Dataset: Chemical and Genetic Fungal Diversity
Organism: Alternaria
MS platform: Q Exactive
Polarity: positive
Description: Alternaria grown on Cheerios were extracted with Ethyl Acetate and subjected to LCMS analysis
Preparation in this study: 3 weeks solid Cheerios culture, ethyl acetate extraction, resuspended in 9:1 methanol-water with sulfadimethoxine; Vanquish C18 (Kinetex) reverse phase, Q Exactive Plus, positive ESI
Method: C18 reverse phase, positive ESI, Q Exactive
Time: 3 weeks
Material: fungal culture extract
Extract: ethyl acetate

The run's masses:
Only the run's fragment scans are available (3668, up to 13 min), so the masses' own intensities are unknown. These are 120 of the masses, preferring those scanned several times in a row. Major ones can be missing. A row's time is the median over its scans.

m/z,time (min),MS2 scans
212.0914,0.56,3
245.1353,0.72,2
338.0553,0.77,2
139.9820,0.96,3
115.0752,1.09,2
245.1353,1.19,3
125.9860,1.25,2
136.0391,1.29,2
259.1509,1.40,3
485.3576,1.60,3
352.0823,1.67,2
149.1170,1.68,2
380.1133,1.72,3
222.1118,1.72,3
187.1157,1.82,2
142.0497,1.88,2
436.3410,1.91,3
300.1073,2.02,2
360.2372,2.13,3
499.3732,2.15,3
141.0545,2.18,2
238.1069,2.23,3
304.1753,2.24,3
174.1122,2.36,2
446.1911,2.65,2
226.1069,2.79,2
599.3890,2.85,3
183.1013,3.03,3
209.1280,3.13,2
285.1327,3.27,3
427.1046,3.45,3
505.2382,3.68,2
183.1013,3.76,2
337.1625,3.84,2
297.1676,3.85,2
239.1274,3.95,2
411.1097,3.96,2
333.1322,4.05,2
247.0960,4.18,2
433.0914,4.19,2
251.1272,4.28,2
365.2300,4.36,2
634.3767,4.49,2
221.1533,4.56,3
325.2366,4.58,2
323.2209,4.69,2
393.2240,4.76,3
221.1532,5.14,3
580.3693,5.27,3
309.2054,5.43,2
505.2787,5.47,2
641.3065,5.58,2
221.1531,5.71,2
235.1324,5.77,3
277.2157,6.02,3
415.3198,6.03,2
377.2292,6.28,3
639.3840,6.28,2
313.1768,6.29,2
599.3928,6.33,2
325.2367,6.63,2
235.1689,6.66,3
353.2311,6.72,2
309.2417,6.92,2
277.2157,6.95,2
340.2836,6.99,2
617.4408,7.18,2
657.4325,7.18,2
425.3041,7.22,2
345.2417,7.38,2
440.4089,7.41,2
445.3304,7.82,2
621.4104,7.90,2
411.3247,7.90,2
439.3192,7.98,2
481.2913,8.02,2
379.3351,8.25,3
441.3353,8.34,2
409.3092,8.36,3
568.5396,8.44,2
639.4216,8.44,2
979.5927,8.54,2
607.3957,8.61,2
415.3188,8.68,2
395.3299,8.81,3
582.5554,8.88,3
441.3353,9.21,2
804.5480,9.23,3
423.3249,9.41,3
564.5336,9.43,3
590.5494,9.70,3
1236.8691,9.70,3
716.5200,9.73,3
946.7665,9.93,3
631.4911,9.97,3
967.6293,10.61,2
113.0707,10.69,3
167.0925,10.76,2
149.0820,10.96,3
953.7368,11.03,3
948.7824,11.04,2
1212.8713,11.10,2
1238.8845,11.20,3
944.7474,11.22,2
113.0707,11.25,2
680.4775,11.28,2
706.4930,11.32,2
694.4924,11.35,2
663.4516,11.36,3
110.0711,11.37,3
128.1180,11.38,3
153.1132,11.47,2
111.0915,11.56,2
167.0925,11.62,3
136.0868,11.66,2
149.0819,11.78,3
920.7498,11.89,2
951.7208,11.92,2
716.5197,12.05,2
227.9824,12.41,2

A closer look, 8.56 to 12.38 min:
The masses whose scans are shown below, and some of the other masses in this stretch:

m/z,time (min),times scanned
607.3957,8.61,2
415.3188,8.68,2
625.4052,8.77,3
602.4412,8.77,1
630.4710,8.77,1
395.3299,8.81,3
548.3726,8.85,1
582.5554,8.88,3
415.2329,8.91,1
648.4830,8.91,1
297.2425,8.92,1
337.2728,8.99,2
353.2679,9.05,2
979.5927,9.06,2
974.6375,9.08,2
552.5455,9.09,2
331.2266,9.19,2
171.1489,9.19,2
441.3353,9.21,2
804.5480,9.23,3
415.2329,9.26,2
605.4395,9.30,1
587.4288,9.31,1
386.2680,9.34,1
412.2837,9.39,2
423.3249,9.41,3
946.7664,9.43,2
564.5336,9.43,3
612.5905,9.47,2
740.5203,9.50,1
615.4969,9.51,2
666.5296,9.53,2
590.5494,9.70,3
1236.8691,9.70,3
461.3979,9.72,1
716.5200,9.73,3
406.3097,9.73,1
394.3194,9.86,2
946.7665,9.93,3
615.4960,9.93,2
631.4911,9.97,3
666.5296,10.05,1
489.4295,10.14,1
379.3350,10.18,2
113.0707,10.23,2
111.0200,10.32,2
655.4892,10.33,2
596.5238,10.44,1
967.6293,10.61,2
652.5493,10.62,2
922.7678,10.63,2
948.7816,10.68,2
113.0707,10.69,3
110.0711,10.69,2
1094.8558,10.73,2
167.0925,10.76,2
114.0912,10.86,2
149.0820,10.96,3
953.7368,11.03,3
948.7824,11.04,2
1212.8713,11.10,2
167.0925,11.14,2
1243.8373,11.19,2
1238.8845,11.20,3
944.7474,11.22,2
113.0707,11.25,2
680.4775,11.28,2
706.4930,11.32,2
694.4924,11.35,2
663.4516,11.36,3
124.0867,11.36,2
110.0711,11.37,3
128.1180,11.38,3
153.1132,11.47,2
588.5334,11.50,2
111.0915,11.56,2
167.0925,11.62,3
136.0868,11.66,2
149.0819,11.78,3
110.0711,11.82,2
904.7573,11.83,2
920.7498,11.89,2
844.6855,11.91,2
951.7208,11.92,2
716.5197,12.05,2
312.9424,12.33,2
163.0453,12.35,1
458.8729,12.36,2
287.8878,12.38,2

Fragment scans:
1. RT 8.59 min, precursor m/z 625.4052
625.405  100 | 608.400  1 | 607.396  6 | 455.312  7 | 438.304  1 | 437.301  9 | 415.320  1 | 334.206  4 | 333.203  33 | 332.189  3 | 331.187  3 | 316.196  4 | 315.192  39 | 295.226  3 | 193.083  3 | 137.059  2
Best ion formula, uncertain: C36H58NaO7+. Another ion of the same compound would help confirm this. (p = 0.73).
Fragment ions: m/z 137.059 C8H9O2+ | m/z 193.083 C9H14NaO3+ | m/z 295.226 C18H31O3+ | m/z 315.192 C18H28NaO3+ | m/z 331.187 C18H28NaO4+ | m/z 333.203 C18H30NaO4+ | m/z 437.301 C27H42NaO3+ | m/z 455.312 C27H44NaO4+ | m/z 607.396 C36H56NaO6+ (H2O lost) | m/z 625.405 C36H58NaO7+ (precursor)

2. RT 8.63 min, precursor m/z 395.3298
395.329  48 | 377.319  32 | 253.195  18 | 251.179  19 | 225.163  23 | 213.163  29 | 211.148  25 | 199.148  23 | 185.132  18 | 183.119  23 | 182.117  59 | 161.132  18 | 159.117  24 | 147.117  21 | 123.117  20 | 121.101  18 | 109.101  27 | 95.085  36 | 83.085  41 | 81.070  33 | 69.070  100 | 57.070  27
Precursor loses H2O to 377.319. Small ions: 161.132 C12H17+, 159.117 C12H15+, 147.117 C11H15+, 123.117 C9H15+, 109.101 C8H13+, 95.085 C7H11+, 83.085 C6H11+, 81.070 C6H9+, 69.070 C5H9+, 57.070 C4H9+. No confident formula. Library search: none.

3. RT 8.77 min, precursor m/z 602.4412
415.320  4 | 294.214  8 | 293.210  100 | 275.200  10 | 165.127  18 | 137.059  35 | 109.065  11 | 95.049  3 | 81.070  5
Ion formula C36H60NO6+; adduct and structure open. Another ion of the same compound would help confirm this. (p = 0.90).
Fragment ions: m/z 81.070 C6H9+ | m/z 109.065 C7H9O+ | m/z 137.059 C8H9O2+ | m/z 165.127 C11H17O+ | m/z 275.200 C18H27O2+ | m/z 293.210 C18H29O3+

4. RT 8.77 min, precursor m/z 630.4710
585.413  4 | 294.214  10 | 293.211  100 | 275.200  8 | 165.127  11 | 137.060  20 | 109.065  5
Ranked ion formulas (unconfirmed): C38H64NO6+ 0.88. If right, neutral C38H60O6, [M+NH4]+. Under C38H64NO6+: assigned ions: 293.211 C18H29O3+, 275.200 C18H27O2+, 165.127 C11H17O+, 137.060 C8H9O2+, 109.065 C7H9O+. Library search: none.

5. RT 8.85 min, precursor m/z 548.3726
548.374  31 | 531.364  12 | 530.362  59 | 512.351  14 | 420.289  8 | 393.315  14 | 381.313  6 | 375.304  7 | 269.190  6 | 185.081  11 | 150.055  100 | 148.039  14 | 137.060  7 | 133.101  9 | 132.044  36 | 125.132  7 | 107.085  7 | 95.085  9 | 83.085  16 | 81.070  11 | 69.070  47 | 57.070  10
Best ion formula, uncertain: C35H50NO4+. (p = 0.81).
Fragment ions: m/z 57.070 C4H9+ | m/z 69.070 C5H9+ | m/z 81.070 C6H9+ | m/z 83.085 C6H11+ | m/z 95.085 C7H11+ | m/z 107.085 C8H11+ | m/z 125.132 C9H17+ | m/z 132.044 C8H6NO+ | m/z 133.101 C10H13+ | m/z 137.060 C8H9O2+ | m/z 148.039 C8H6NO2+ | m/z 150.055 C8H8NO2+ | m/z 185.081 C9H13O4+ | m/z 269.190 C19H25O+ | m/z 375.304 C28H39+ | m/z 393.315 C28H41O+ | m/z 420.289 C28H38NO2+ | m/z 512.351 C35H46NO2+ (2 H2O lost) | m/z 530.362 C35H48NO3+ (H2O lost) | m/z 548.374 C35H50NO4+ (precursor)

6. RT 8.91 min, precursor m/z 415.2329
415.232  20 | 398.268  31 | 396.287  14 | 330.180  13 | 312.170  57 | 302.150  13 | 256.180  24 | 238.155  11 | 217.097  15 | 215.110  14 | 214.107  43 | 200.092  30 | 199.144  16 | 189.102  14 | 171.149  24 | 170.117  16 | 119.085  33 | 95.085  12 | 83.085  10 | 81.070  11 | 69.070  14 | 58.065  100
Likely Tentoxin, CC(C)CC1NC(=O)C(C)N(C)C(=O)CNC(=O)C(=Cc2ccccc2)N(C)C1=O or a close isomer (C22H30N4O4, [M+H]+). (p = 0.89). Class: Carboxylic acids and derivatives.
Chance of each structure for C22H30N4O4 [M+H]+: Tentoxin, CC(C)CC1NC(=O)C(C)N(C)C(=O)CNC(=O)C(=Cc2ccccc2)N(C)C1=O, p=0.49 | CC(C)CC1NC(=O)C(=Cc2ccccc2)N(C)C(=O)CNC(=O)C(C)N(C)C1=O, p=0.04 | CC(C)CC1NC(=O)CNC(=O)C(=Cc2ccccc2)N(C)C(=O)C(C)N(C)C1=O, p=0.03 | something else, p=0.44
Fragment ions: m/z 58.065 C3H8N+ | m/z 69.070 C5H9+ | m/z 81.070 C6H9+ | m/z 83.085 C6H11+ | m/z 95.085 C7H11+ | m/z 119.085 C9H11+ | m/z 170.117 C9H16NO2+ | m/z 171.149 C9H19N2O+ | m/z 189.102 C11H13N2O+ | m/z 199.144 C10H19N2O2+ | m/z 200.092 C9H14NO4+ | m/z 214.107 C10H16NO4+ | m/z 217.097 C12H13N2O2+ | m/z 238.155 C12H20N3O2+ | m/z 256.180 C16H22N3+ | m/z 302.150 C16H20N3O3+ | m/z 312.170 C18H22N3O2+ | m/z 330.180 C18H24N3O3+ (C4H7NO lost) | m/z 415.232 C22H31N4O4+ (precursor)

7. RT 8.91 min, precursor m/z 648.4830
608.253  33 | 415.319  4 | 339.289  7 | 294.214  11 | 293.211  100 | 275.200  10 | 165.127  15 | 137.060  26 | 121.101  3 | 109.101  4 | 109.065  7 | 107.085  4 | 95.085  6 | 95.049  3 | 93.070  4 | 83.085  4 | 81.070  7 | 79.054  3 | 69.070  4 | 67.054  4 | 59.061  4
Small ions: 165.127 C11H17O+, 137.060 C8H9O2+, 109.065 C7H9O+, 95.085 C7H11+, 81.070 C6H9+. No confident formula. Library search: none.

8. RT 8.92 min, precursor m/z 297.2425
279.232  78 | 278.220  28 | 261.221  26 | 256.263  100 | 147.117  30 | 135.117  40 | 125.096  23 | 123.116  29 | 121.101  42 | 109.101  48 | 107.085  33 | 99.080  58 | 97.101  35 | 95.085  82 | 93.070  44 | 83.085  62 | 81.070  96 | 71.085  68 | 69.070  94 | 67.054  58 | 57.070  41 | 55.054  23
Ion formula C18H33O3+; adduct and structure open. (p = 1.00).
Fragment ions: m/z 55.054 C4H7+ | m/z 57.070 C4H9+ | m/z 67.054 C5H7+ | m/z 69.070 C5H9+ | m/z 71.085 C5H11+ | m/z 81.070 C6H9+ | m/z 83.085 C6H11+ | m/z 93.070 C7H9+ | m/z 95.085 C7H11+ | m/z 97.101 C7H13+ | m/z 99.080 C6H11O+ | m/z 107.085 C8H11+ | m/z 109.101 C8H13+ | m/z 123.116 C9H15+ | m/z 125.096 C8H13O+ | m/z 135.117 C10H15+ | m/z 147.117 C11H15+ | m/z 261.221 C18H29O+ (2 H2O lost) | m/z 279.232 C18H31O2+ (H2O lost)

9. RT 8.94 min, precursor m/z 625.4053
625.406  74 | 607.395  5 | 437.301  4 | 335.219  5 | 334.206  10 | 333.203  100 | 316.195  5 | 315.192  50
Best ion formula, uncertain: C36H58NaO7+. Another ion of the same compound would help confirm this. (p = 0.76).
Fragment ions: m/z 315.192 C18H28NaO3+ | m/z 333.203 C18H30NaO4+ | m/z 335.219 C18H32NaO4+ | m/z 607.395 C36H56NaO6+ (H2O lost) | m/z 625.406 C36H58NaO7+ (precursor)

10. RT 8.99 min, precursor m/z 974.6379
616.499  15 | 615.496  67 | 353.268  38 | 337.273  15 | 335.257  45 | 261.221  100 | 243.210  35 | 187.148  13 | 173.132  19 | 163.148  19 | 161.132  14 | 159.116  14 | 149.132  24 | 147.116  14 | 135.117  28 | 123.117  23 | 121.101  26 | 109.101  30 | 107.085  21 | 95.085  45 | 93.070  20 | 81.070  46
Small ions: 173.132 C13H17+, 163.148 C12H19+, 161.132 C12H17+, 159.116 C12H15+, 149.132 C11H17+, 147.116 C11H15+, 135.117 C10H15+, 123.117 C9H15+, 109.101 C8H13+, 107.085 C8H11+, 95.085 C7H11+, 93.070 C7H9+, 81.070 C6H9+. No confident formula. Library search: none.

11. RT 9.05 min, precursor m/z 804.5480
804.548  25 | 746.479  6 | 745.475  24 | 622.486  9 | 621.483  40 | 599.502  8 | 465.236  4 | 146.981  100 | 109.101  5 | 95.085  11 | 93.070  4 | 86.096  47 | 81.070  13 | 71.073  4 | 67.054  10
A weak lead: PC 36:4, C44H80NO8P, [M+Na]+. (p = 0.60).
Fragment ions: m/z 67.054 C5H7+ | m/z 81.070 C6H9+ | m/z 86.096 C5H12N+ | m/z 95.085 C7H11+ | m/z 109.101 C8H13+ | m/z 146.981 C2H5NaO4P+ | m/z 745.475 C41H71NaO8P+ (C3H9N lost) | m/z 804.548 C44H80NNaO8P+ (precursor)

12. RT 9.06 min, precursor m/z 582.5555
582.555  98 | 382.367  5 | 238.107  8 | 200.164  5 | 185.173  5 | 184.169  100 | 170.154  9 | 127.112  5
Best ion formula, uncertain: C35H72N3O3+. A better scan would help confirm this. (p = 0.72).
Fragment ions: m/z 127.112 C8H15O+ | m/z 170.154 C10H20NO+ | m/z 184.169 C11H22NO+ | m/z 200.164 C11H22NO2+ | m/z 382.367 C24H48NO2+ | m/z 582.555 C35H72N3O3+ (precursor)

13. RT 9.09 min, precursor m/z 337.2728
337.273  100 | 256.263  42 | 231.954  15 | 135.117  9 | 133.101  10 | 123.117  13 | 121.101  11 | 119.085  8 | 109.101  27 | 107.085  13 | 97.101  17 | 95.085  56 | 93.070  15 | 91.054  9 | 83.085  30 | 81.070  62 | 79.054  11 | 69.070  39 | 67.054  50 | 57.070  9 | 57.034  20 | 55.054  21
A weak lead: MG 18:2, C21H38O4, [M+H-H2O]+. (p = 0.70).
Fragment ions: m/z 55.054 C4H7+ | m/z 57.034 C3H5O+ | m/z 57.070 C4H9+ | m/z 67.054 C5H7+ | m/z 69.070 C5H9+ | m/z 79.054 C6H7+ | m/z 81.070 C6H9+ | m/z 83.085 C6H11+ | m/z 91.054 C7H7+ | m/z 93.070 C7H9+ | m/z 95.085 C7H11+ | m/z 97.101 C7H13+ | m/z 107.085 C8H11+ | m/z 109.101 C8H13+ | m/z 119.085 C9H11+ | m/z 123.117 C9H15+ | m/z 133.101 C10H13+ | m/z 135.117 C10H15+ | m/z 337.273 C21H37O3+ (precursor)

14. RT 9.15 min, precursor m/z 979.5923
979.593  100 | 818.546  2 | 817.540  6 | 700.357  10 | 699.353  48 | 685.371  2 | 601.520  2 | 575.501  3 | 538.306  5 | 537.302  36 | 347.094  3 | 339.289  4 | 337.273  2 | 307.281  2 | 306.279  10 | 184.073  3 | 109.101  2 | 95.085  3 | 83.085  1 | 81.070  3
Precursor loses C6H10O5 to 817.540. Small ions: 95.085 C7H11+, 81.070 C6H9+. No confident formula. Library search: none.

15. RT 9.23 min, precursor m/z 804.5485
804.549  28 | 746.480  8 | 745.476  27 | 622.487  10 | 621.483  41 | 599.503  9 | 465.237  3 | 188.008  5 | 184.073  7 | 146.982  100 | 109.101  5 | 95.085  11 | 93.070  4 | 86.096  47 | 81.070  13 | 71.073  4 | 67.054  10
A weak lead: PC 36:4, C44H80NO8P, [M+Na]+. (p = 0.60).
Fragment ions: m/z 67.054 C5H7+ | m/z 81.070 C6H9+ | m/z 86.096 C5H12N+ | m/z 93.070 C7H9+ | m/z 95.085 C7H11+ | m/z 109.101 C8H13+ | m/z 146.982 C2H5NaO4P+ | m/z 188.008 C4H8NNaO4P+ | m/z 599.503 C39H67O4+ | m/z 745.476 C41H71NaO8P+ (C3H9N lost) | m/z 804.549 C44H80NNaO8P+ (precursor)

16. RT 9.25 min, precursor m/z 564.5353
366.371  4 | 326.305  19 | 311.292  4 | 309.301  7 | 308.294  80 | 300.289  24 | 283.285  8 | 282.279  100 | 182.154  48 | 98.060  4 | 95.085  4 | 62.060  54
Small ions: 62.060 C2H8NO+. Ranked ion formulas (unconfirmed): C36H70NO3+ 0.44. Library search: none. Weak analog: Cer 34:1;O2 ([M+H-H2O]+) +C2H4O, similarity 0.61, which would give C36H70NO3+.

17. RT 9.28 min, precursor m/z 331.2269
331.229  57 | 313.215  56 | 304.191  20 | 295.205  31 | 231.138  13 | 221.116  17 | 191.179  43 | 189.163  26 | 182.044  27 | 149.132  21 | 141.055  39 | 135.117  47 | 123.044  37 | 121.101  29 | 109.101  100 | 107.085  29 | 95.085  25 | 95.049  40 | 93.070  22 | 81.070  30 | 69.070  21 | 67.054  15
Precursor loses 2 H2O to 295.205. Ranked ion formulas (unconfirmed): C21H31O3+ 0.89. Under C21H31O3+: fragments: 313.215 C21H29O2+, 295.205 C21H27O+, 231.138 C15H19O2+, 221.116 C13H17O3+, 191.179 C14H23+, 189.163 C14H21+, 149.132 C11H17+, 141.055 C7H9O3+, 135.117 C10H15+, 123.044 C7H7O2+, 109.101 C8H13+, 107.085 C8H11+, 95.085 C7H11+, 95.049 C6H7O+, 93.070 C7H9+, 81.070 C6H9+, 69.070 C5H9+, 67.054 C5H7+. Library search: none. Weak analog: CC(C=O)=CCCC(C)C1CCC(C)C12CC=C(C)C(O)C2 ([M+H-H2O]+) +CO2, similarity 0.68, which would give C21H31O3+.

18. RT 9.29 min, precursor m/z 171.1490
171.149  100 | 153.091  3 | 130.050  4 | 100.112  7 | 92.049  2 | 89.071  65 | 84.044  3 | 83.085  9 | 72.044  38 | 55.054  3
Tentatively 3-Cyclohexyl-1,1-dimethylurea, CN(C)C(=O)NC1CCCCC1 (C9H18N2O, [M+H]+). (p = 0.64).
Chance of each structure for C9H18N2O [M+H]+: 3-Cyclohexyl-1,1-dimethylurea, CN(C)C(=O)NC1CCCCC1, p=0.64 | something else, p=0.36
Fragment ions: m/z 55.054 C4H7+ | m/z 72.044 C3H6NO+ (C6H13N lost) | m/z 83.085 C6H11+ (C3H8N2O lost) | m/z 89.071 C3H9N2O+ (C6H10 lost) | m/z 100.112 C6H14N+ (C3H5NO lost) | m/z 171.149 C9H19N2O+ (precursor)

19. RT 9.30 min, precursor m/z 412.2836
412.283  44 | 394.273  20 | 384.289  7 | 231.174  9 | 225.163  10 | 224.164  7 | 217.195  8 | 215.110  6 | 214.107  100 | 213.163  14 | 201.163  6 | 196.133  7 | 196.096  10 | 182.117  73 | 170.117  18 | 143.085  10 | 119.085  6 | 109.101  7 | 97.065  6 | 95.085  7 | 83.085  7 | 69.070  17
Ion formula C26H38NO3+; adduct and structure open. (p = 0.99).
Fragment ions: m/z 69.070 C5H9+ | m/z 83.085 C6H11+ | m/z 95.085 C7H11+ | m/z 97.065 C6H9O+ | m/z 109.101 C8H13+ | m/z 119.085 C9H11+ | m/z 143.085 C11H11+ | m/z 170.117 C9H16NO2+ | m/z 182.117 C10H16NO2+ | m/z 196.096 C10H14NO3+ | m/z 196.133 C11H18NO2+ | m/z 201.163 C15H21+ | m/z 213.163 C16H21+ | m/z 217.195 C16H25+ | m/z 224.164 C13H22NO2+ | m/z 225.163 C17H21+ | m/z 231.174 C16H23O+ | m/z 384.289 C25H38NO2+ (CO lost) | m/z 394.273 C26H36NO2+ (H2O lost) | m/z 412.283 C26H38NO3+ (precursor)

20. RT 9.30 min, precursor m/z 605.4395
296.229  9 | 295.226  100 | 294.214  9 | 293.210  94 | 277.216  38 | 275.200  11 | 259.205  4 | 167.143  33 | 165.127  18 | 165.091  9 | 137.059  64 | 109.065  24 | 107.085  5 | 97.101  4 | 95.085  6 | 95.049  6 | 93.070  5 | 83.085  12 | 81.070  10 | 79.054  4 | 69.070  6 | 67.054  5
Level 4: C36H60O7 | [M+H]+.
Fragment ions: m/z 67.054 C5H7+ | m/z 69.070 C5H9+ | m/z 79.054 C6H7+ | m/z 81.070 C6H9+ | m/z 83.085 C6H11+ | m/z 93.070 C7H9+ | m/z 95.049 C6H7O+ | m/z 95.085 C7H11+ | m/z 97.101 C7H13+ | m/z 107.085 C8H11+ | m/z 109.065 C7H9O+ | m/z 137.059 C8H9O2+ | m/z 165.091 C10H13O2+ | m/z 165.127 C11H17O+ | m/z 167.143 C11H19O+ | m/z 259.205 C18H27O+ | m/z 275.200 C18H27O2+ | m/z 277.216 C18H29O2+ | m/z 293.210 C18H29O3+ | m/z 295.226 C18H31O3+

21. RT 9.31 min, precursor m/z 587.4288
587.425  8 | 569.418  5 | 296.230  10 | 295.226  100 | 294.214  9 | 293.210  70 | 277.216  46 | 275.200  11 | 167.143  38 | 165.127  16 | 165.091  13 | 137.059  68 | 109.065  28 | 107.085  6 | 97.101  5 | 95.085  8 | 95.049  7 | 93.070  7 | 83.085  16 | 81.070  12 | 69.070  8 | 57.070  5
Comes out with scan 20, and the two masses fit one molecule, C36H60O7, as [M+H]+ there and [M+H-H2O]+ here. So this ion is probably C36H59O6+.
Fragment ions: m/z 57.070 C4H9+ | m/z 69.070 C5H9+ | m/z 81.070 C6H9+ | m/z 83.085 C6H11+ | m/z 93.070 C7H9+ | m/z 95.049 C6H7O+ | m/z 95.085 C7H11+ | m/z 97.101 C7H13+ | m/z 107.085 C8H11+ | m/z 109.065 C7H9O+ | m/z 137.059 C8H9O2+ | m/z 165.091 C10H13O2+ | m/z 165.127 C11H17O+ | m/z 167.143 C11H19O+ | m/z 275.200 C18H27O2+ | m/z 277.216 C18H29O2+ | m/z 293.210 C18H29O3+ | m/z 295.226 C18H31O3+ | m/z 569.418 C36H57O5+ (H2O lost) | m/z 587.425 C36H59O6+ (precursor)

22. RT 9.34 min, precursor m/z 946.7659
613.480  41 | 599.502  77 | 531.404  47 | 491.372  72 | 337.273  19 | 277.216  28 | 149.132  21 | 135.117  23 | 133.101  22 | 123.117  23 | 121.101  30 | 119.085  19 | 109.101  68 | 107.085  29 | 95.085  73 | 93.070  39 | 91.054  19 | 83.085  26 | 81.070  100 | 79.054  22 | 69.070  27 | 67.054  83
Best ion formula, uncertain: C57H104NO9+.
Fragment ions: m/z 67.054 C5H7+ | m/z 69.070 C5H9+ | m/z 79.054 C6H7+ | m/z 81.070 C6H9+ | m/z 83.085 C6H11+ | m/z 91.054 C7H7+ | m/z 93.070 C7H9+ | m/z 95.085 C7H11+ | m/z 107.085 C8H11+ | m/z 109.101 C8H13+ | m/z 119.085 C9H11+ | m/z 123.117 C9H15+ | m/z 133.101 C10H13+ | m/z 135.117 C10H15+ | m/z 149.132 C11H17+ | m/z 277.216 C18H29O2+ | m/z 337.273 C21H37O3+ | m/z 491.372 C30H51O5+ | m/z 531.404 C33H55O5+ | m/z 599.502 C39H67O4+ | m/z 613.480 C39H65O5+

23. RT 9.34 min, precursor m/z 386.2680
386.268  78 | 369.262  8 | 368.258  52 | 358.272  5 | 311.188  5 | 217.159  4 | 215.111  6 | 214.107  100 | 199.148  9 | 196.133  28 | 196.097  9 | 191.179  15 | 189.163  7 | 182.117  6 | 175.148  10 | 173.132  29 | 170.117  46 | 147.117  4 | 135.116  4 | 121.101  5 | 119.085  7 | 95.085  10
C24H36NO3+; most likely C24H35NO3 as [M+H]+. No structure assigned. (p = 0.92).
Fragment ions: m/z 95.085 C7H11+ | m/z 119.085 C9H11+ | m/z 135.116 C10H15+ | m/z 147.117 C11H15+ | m/z 170.117 C9H16NO2+ | m/z 173.132 C13H17+ | m/z 175.148 C13H19+ | m/z 182.117 C10H16NO2+ | m/z 189.163 C14H21+ | m/z 191.179 C14H23+ | m/z 196.097 C10H14NO3+ | m/z 196.133 C11H18NO2+ | m/z 199.148 C15H19+ | m/z 358.272 C23H36NO2+ (CO lost) | m/z 368.258 C24H34NO2+ (H2O lost) | m/z 386.268 C24H36NO3+ (precursor)

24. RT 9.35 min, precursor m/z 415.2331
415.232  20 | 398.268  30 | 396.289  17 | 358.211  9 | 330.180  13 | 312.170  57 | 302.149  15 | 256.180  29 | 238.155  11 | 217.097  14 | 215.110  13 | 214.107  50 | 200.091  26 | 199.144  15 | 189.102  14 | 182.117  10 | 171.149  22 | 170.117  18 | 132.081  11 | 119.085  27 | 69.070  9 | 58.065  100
[M+H]+ of C22H30N4O4; a weak lead is Tentoxin, CC(C)CC1NC(=O)C(C)N(C)C(=O)CNC(=O)C(=Cc2ccccc2)N(C)C1=O or something close to it. (p = 0.70). Class: Carboxylic acids and derivatives.
Fragment ions: m/z 58.065 C3H8N+ | m/z 69.070 C5H9+ | m/z 119.085 C9H11+ | m/z 132.081 C9H10N+ | m/z 170.117 C9H16NO2+ | m/z 171.149 C9H19N2O+ | m/z 182.117 C10H16NO2+ | m/z 189.102 C11H13N2O+ | m/z 199.144 C10H19N2O2+ | m/z 200.091 C9H14NO4+ | m/z 214.107 C10H16NO4+ | m/z 217.097 C12H13N2O2+ | m/z 238.155 C12H20N3O2+ | m/z 256.180 C16H22N3+ | m/z 302.149 C16H20N3O3+ | m/z 312.170 C18H22N3O2+ | m/z 330.180 C18H24N3O3+ (C4H7NO lost) | m/z 415.232 C22H31N4O4+ (precursor)

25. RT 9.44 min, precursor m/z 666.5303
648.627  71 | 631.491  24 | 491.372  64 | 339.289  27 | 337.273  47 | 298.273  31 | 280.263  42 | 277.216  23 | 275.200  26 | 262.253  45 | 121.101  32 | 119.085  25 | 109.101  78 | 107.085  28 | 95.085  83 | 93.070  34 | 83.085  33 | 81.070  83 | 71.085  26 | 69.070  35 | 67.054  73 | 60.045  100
Best ion formula, uncertain: C39H72NO7+. Another ion of the same compound would help confirm this. (p = 0.52).
Fragment ions: m/z 67.054 C5H7+ | m/z 69.070 C5H9+ | m/z 71.085 C5H11+ | m/z 81.070 C6H9+ | m/z 83.085 C6H11+ | m/z 93.070 C7H9+ | m/z 95.085 C7H11+ | m/z 107.085 C8H11+ | m/z 109.101 C8H13+ | m/z 119.085 C9H11+ | m/z 262.253 C18H32N+ | m/z 275.200 C18H27O2+ | m/z 277.216 C18H29O2+ | m/z 280.263 C18H34NO+ | m/z 298.273 C18H36NO2+ | m/z 337.273 C21H37O3+ | m/z 339.289 C21H39O3+ | m/z 491.372 C30H51O5+ | m/z 631.491 C39H67O6+ (H2O + NH3 lost)

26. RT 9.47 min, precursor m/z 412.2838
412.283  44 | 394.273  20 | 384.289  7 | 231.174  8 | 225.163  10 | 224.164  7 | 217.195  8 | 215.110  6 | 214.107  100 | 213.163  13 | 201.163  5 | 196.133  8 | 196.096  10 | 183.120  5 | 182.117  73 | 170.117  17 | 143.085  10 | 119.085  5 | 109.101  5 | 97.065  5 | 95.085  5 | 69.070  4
Ion formula C26H38NO3+; adduct and structure open. (p = 0.99).
Fragment ions: m/z 69.070 C5H9+ | m/z 95.085 C7H11+ | m/z 97.065 C6H9O+ | m/z 109.101 C8H13+ | m/z 119.085 C9H11+ | m/z 143.085 C11H11+ | m/z 170.117 C9H16NO2+ | m/z 182.117 C10H16NO2+ | m/z 196.096 C10H14NO3+ | m/z 196.133 C11H18NO2+ | m/z 201.163 C15H21+ | m/z 213.163 C16H21+ | m/z 217.195 C16H25+ | m/z 224.164 C13H22NO2+ | m/z 225.163 C17H21+ | m/z 231.174 C16H23O+ | m/z 384.289 C25H38NO2+ (CO lost) | m/z 394.273 C26H36NO2+ (H2O lost) | m/z 412.283 C26H38NO3+ (precursor)

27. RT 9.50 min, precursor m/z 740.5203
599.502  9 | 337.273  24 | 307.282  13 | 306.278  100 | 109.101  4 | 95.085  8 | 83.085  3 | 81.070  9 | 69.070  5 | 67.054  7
C41H75NO8P+; most likely C41H74NO8P as [M+H]+. No structure assigned. (p = 0.99). Class: Glycerophospholipids.
Fragment ions: m/z 67.054 C5H7+ | m/z 69.070 C5H9+ | m/z 81.070 C6H9+ | m/z 95.085 C7H11+ | m/z 306.278 C20H36NO+ | m/z 337.273 C21H37O3+ | m/z 599.502 C39H67O4+

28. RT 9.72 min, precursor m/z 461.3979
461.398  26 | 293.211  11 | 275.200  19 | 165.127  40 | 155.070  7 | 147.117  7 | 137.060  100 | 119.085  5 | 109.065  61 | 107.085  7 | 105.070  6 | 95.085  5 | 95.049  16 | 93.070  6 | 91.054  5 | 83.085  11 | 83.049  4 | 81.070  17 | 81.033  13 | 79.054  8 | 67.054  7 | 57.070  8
Best ion formula, uncertain: C30H53O3+. (p = 0.62).
Fragment ions: m/z 57.070 C4H9+ | m/z 67.054 C5H7+ | m/z 79.054 C6H7+ | m/z 81.033 C5H5O+ | m/z 81.070 C6H9+ | m/z 83.049 C5H7O+ | m/z 83.085 C6H11+ | m/z 91.054 C7H7+ | m/z 93.070 C7H9+ | m/z 95.049 C6H7O+ | m/z 95.085 C7H11+ | m/z 105.070 C8H9+ | m/z 107.085 C8H11+ | m/z 109.065 C7H9O+ | m/z 119.085 C9H11+ | m/z 137.060 C8H9O2+ | m/z 147.117 C11H15+ | m/z 155.070 C8H11O3+ | m/z 165.127 C11H17O+ | m/z 275.200 C18H27O2+ | m/z 293.211 C18H29O3+ | m/z 461.398 C30H53O3+ (precursor)

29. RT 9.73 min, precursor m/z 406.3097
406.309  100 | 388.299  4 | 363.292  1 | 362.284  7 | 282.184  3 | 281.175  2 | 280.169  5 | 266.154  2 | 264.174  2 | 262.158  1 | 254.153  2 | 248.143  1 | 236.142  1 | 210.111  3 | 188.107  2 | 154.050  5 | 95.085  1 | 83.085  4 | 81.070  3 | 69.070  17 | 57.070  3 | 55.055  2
Formula only (level 4): C28H39NO, [M+H]+.
Fragment ions: m/z 55.055 C4H7+ | m/z 57.070 C4H9+ | m/z 69.070 C5H9+ | m/z 81.070 C6H9+ | m/z 83.085 C6H11+ | m/z 95.085 C7H11+ | m/z 188.107 C12H14NO+ | m/z 236.142 C17H18N+ | m/z 248.143 C18H18N+ | m/z 254.153 C17H20NO+ | m/z 262.158 C19H20N+ | m/z 264.174 C19H22N+ | m/z 266.154 C18H20NO+ | m/z 280.169 C19H22NO+ | m/z 282.184 C19H24NO+ | m/z 362.284 C26H36N+ (C2H4O lost) | m/z 388.299 C28H38N+ (H2O lost) | m/z 406.309 C28H40NO+ (precursor)

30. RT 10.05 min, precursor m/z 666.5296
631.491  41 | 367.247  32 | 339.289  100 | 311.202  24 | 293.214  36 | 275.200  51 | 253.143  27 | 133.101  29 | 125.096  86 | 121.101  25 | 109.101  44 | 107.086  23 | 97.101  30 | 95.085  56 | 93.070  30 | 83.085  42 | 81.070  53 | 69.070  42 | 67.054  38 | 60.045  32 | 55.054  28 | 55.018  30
Ion formula C39H72NO7+; adduct and structure open. (p = 0.97).
Fragment ions: m/z 55.018 C3H3O+ | m/z 55.054 C4H7+ | m/z 67.054 C5H7+ | m/z 69.070 C5H9+ | m/z 81.070 C6H9+ | m/z 83.085 C6H11+ | m/z 93.070 C7H9+ | m/z 95.085 C7H11+ | m/z 97.101 C7H13+ | m/z 107.086 C8H11+ | m/z 109.101 C8H13+ | m/z 125.096 C8H13O+ | m/z 133.101 C10H13+ | m/z 253.143 C14H21O4+ | m/z 275.200 C18H27O2+ | m/z 293.214 C21H27N+• | m/z 339.289 C21H39O3+ | m/z 367.247 C21H35O5+ | m/z 631.491 C39H67O6+ (H2O + NH3 lost)

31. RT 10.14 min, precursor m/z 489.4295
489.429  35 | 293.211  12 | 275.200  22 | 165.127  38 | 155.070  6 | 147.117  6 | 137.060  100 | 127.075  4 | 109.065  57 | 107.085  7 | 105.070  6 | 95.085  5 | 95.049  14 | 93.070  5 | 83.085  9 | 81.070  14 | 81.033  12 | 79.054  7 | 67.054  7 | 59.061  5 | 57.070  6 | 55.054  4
Best formula C32H56O3 as [M+H]+; not identified further.
Fragment ions: m/z 55.054 C4H7+ | m/z 57.070 C4H9+ | m/z 67.054 C5H7+ | m/z 79.054 C6H7+ | m/z 81.033 C5H5O+ | m/z 81.070 C6H9+ | m/z 83.085 C6H11+ | m/z 93.070 C7H9+ | m/z 95.049 C6H7O+ | m/z 95.085 C7H11+ | m/z 105.070 C8H9+ | m/z 107.085 C8H11+ | m/z 109.065 C7H9O+ | m/z 127.075 C7H11O2+ | m/z 137.060 C8H9O2+ | m/z 147.117 C11H15+ | m/z 155.070 C8H11O3+ | m/z 165.127 C11H17O+ | m/z 275.200 C18H27O2+ | m/z 293.211 C18H29O3+ | m/z 489.429 C32H57O3+ (precursor)

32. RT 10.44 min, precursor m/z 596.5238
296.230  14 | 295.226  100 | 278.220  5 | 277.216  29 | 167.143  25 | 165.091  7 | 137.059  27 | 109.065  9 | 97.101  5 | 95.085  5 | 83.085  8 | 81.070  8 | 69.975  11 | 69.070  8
C36H70NO5+; most likely C36H66O5 as [M+NH4]+. No structure assigned. A better scan would help confirm this. (p = 0.89).
Fragment ions: m/z 69.070 C5H9+ | m/z 81.070 C6H9+ | m/z 83.085 C6H11+ | m/z 95.085 C7H11+ | m/z 97.101 C7H13+ | m/z 109.065 C7H9O+ | m/z 137.059 C8H9O2+ | m/z 165.091 C10H13O2+ | m/z 167.143 C11H19O+ | m/z 277.216 C18H29O2+ | m/z 295.226 C18H31O3+

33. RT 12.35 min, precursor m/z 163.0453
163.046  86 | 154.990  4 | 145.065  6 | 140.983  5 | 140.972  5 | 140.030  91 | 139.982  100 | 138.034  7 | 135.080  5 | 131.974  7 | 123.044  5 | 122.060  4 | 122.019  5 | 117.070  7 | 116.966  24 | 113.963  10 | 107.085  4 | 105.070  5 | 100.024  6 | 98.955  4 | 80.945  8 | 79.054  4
Small ions: 117.070 C9H9+. No confident formula. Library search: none.

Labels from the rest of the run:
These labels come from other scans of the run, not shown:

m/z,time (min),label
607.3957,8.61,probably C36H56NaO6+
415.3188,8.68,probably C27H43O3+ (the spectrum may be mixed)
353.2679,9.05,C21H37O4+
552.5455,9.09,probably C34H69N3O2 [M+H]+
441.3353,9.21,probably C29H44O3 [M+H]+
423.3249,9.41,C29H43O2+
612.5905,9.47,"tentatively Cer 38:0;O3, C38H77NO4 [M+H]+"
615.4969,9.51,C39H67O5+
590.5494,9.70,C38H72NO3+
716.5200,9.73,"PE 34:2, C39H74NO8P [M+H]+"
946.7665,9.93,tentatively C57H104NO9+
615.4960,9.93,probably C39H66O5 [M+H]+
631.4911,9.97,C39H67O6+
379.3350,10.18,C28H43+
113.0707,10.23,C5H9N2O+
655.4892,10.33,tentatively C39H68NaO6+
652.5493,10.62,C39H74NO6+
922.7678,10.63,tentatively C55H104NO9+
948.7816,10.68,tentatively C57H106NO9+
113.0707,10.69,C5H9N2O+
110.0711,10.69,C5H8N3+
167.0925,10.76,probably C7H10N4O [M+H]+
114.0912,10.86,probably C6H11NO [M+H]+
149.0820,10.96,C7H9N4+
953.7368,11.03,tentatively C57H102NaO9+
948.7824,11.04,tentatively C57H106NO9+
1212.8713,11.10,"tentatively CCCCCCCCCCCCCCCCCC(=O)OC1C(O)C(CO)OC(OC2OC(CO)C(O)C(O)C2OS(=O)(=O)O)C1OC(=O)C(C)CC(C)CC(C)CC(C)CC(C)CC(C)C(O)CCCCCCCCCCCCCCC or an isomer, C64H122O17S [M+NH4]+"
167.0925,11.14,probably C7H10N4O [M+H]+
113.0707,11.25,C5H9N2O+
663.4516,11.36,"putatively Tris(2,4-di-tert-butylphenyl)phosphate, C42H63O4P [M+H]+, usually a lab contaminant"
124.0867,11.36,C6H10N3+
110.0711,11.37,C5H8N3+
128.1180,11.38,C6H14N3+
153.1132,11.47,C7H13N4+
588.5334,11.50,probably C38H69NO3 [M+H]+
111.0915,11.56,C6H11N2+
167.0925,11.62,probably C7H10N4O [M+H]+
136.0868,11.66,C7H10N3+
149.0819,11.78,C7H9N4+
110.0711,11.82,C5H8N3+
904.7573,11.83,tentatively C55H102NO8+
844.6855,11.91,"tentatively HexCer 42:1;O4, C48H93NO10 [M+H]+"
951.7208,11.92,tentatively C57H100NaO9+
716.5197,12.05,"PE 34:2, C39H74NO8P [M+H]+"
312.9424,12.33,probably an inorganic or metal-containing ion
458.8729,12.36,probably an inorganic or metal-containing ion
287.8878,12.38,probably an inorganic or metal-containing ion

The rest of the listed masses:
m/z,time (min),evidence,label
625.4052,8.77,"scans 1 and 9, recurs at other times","tentatively C36H58NaO7+ (perhaps background, or a peak's tail)"
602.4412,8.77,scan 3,probably C36H60NO6+
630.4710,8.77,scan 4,unknown
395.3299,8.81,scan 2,unknown
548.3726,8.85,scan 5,tentatively C35H50NO4+
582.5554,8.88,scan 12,tentatively C35H72N3O3+
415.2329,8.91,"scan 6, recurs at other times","likely Tentoxin or an isomer, C22H30N4O4 [M+H]+ (perhaps background, or a peak's tail)"
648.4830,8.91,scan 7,unknown
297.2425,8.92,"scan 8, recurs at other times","C18H33O3+ (perhaps background, or a peak's tail)"
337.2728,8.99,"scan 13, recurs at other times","tentatively MG 18:2, C21H38O4 [M+H-H2O]+ (perhaps background, or a peak's tail)"
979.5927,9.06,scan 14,unknown
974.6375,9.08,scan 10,unknown
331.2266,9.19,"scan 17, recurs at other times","unknown (perhaps background, or a peak's tail)"
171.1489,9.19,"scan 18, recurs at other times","tentatively 3-Cyclohexyl-1,1-dimethylurea, C9H18N2O [M+H]+ (perhaps background, or a peak's tail)"
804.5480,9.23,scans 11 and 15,"tentatively PC 36:4, C44H80NO8P [M+Na]+"
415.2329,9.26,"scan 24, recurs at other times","tentatively Tentoxin or an isomer, C22H30N4O4 [M+H]+ (perhaps background, or a peak's tail)"
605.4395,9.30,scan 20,probably C36H60O7 [M+H]+
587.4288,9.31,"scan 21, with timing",probably [M+H-H2O]+ of the molecule that gives 605.4395 (C36H60O7)
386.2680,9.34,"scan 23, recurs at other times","probably C24H35NO3 [M+H]+ (perhaps background, or a peak's tail)"
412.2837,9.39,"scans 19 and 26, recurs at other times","C26H38NO3+ (perhaps background, or a peak's tail)"
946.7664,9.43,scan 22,tentatively C57H104NO9+
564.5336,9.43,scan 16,unknown
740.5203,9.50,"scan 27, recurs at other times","probably C41H74NO8P [M+H]+ (perhaps background, or a peak's tail)"
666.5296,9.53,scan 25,tentatively C39H72NO7+
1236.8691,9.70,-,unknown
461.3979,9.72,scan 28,tentatively C30H53O3+
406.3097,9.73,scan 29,probably C28H39NO [M+H]+
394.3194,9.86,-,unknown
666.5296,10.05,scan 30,C39H72NO7+
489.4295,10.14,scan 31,probably C32H56O3 [M+H]+
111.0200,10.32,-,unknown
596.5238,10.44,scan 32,probably C36H66O5 [M+NH4]+
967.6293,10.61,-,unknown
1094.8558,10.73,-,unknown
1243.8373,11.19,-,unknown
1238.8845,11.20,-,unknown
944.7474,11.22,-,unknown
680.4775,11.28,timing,"probably [M+NH4]+ of the molecule that gives 663.4516 (putatively Tris(2,4-di-tert-butylphenyl)phosphate), usually a lab contaminant"
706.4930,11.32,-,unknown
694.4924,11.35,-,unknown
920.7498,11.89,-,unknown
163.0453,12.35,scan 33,unknown

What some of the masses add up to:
- At 9.30 min, 2 masses probably come from one molecule, C36H60O7: 605.4395 [M+H]+ and 587.4288 [M+H-H2O]+.
- At 11.36 min, 2 masses probably come from one molecule, putatively Tris(2,4-di-tert-butylphenyl)phosphate (C42H63O4P), usually a lab contaminant: 663.4516 [M+H]+ and 680.4775 [M+NH4]+.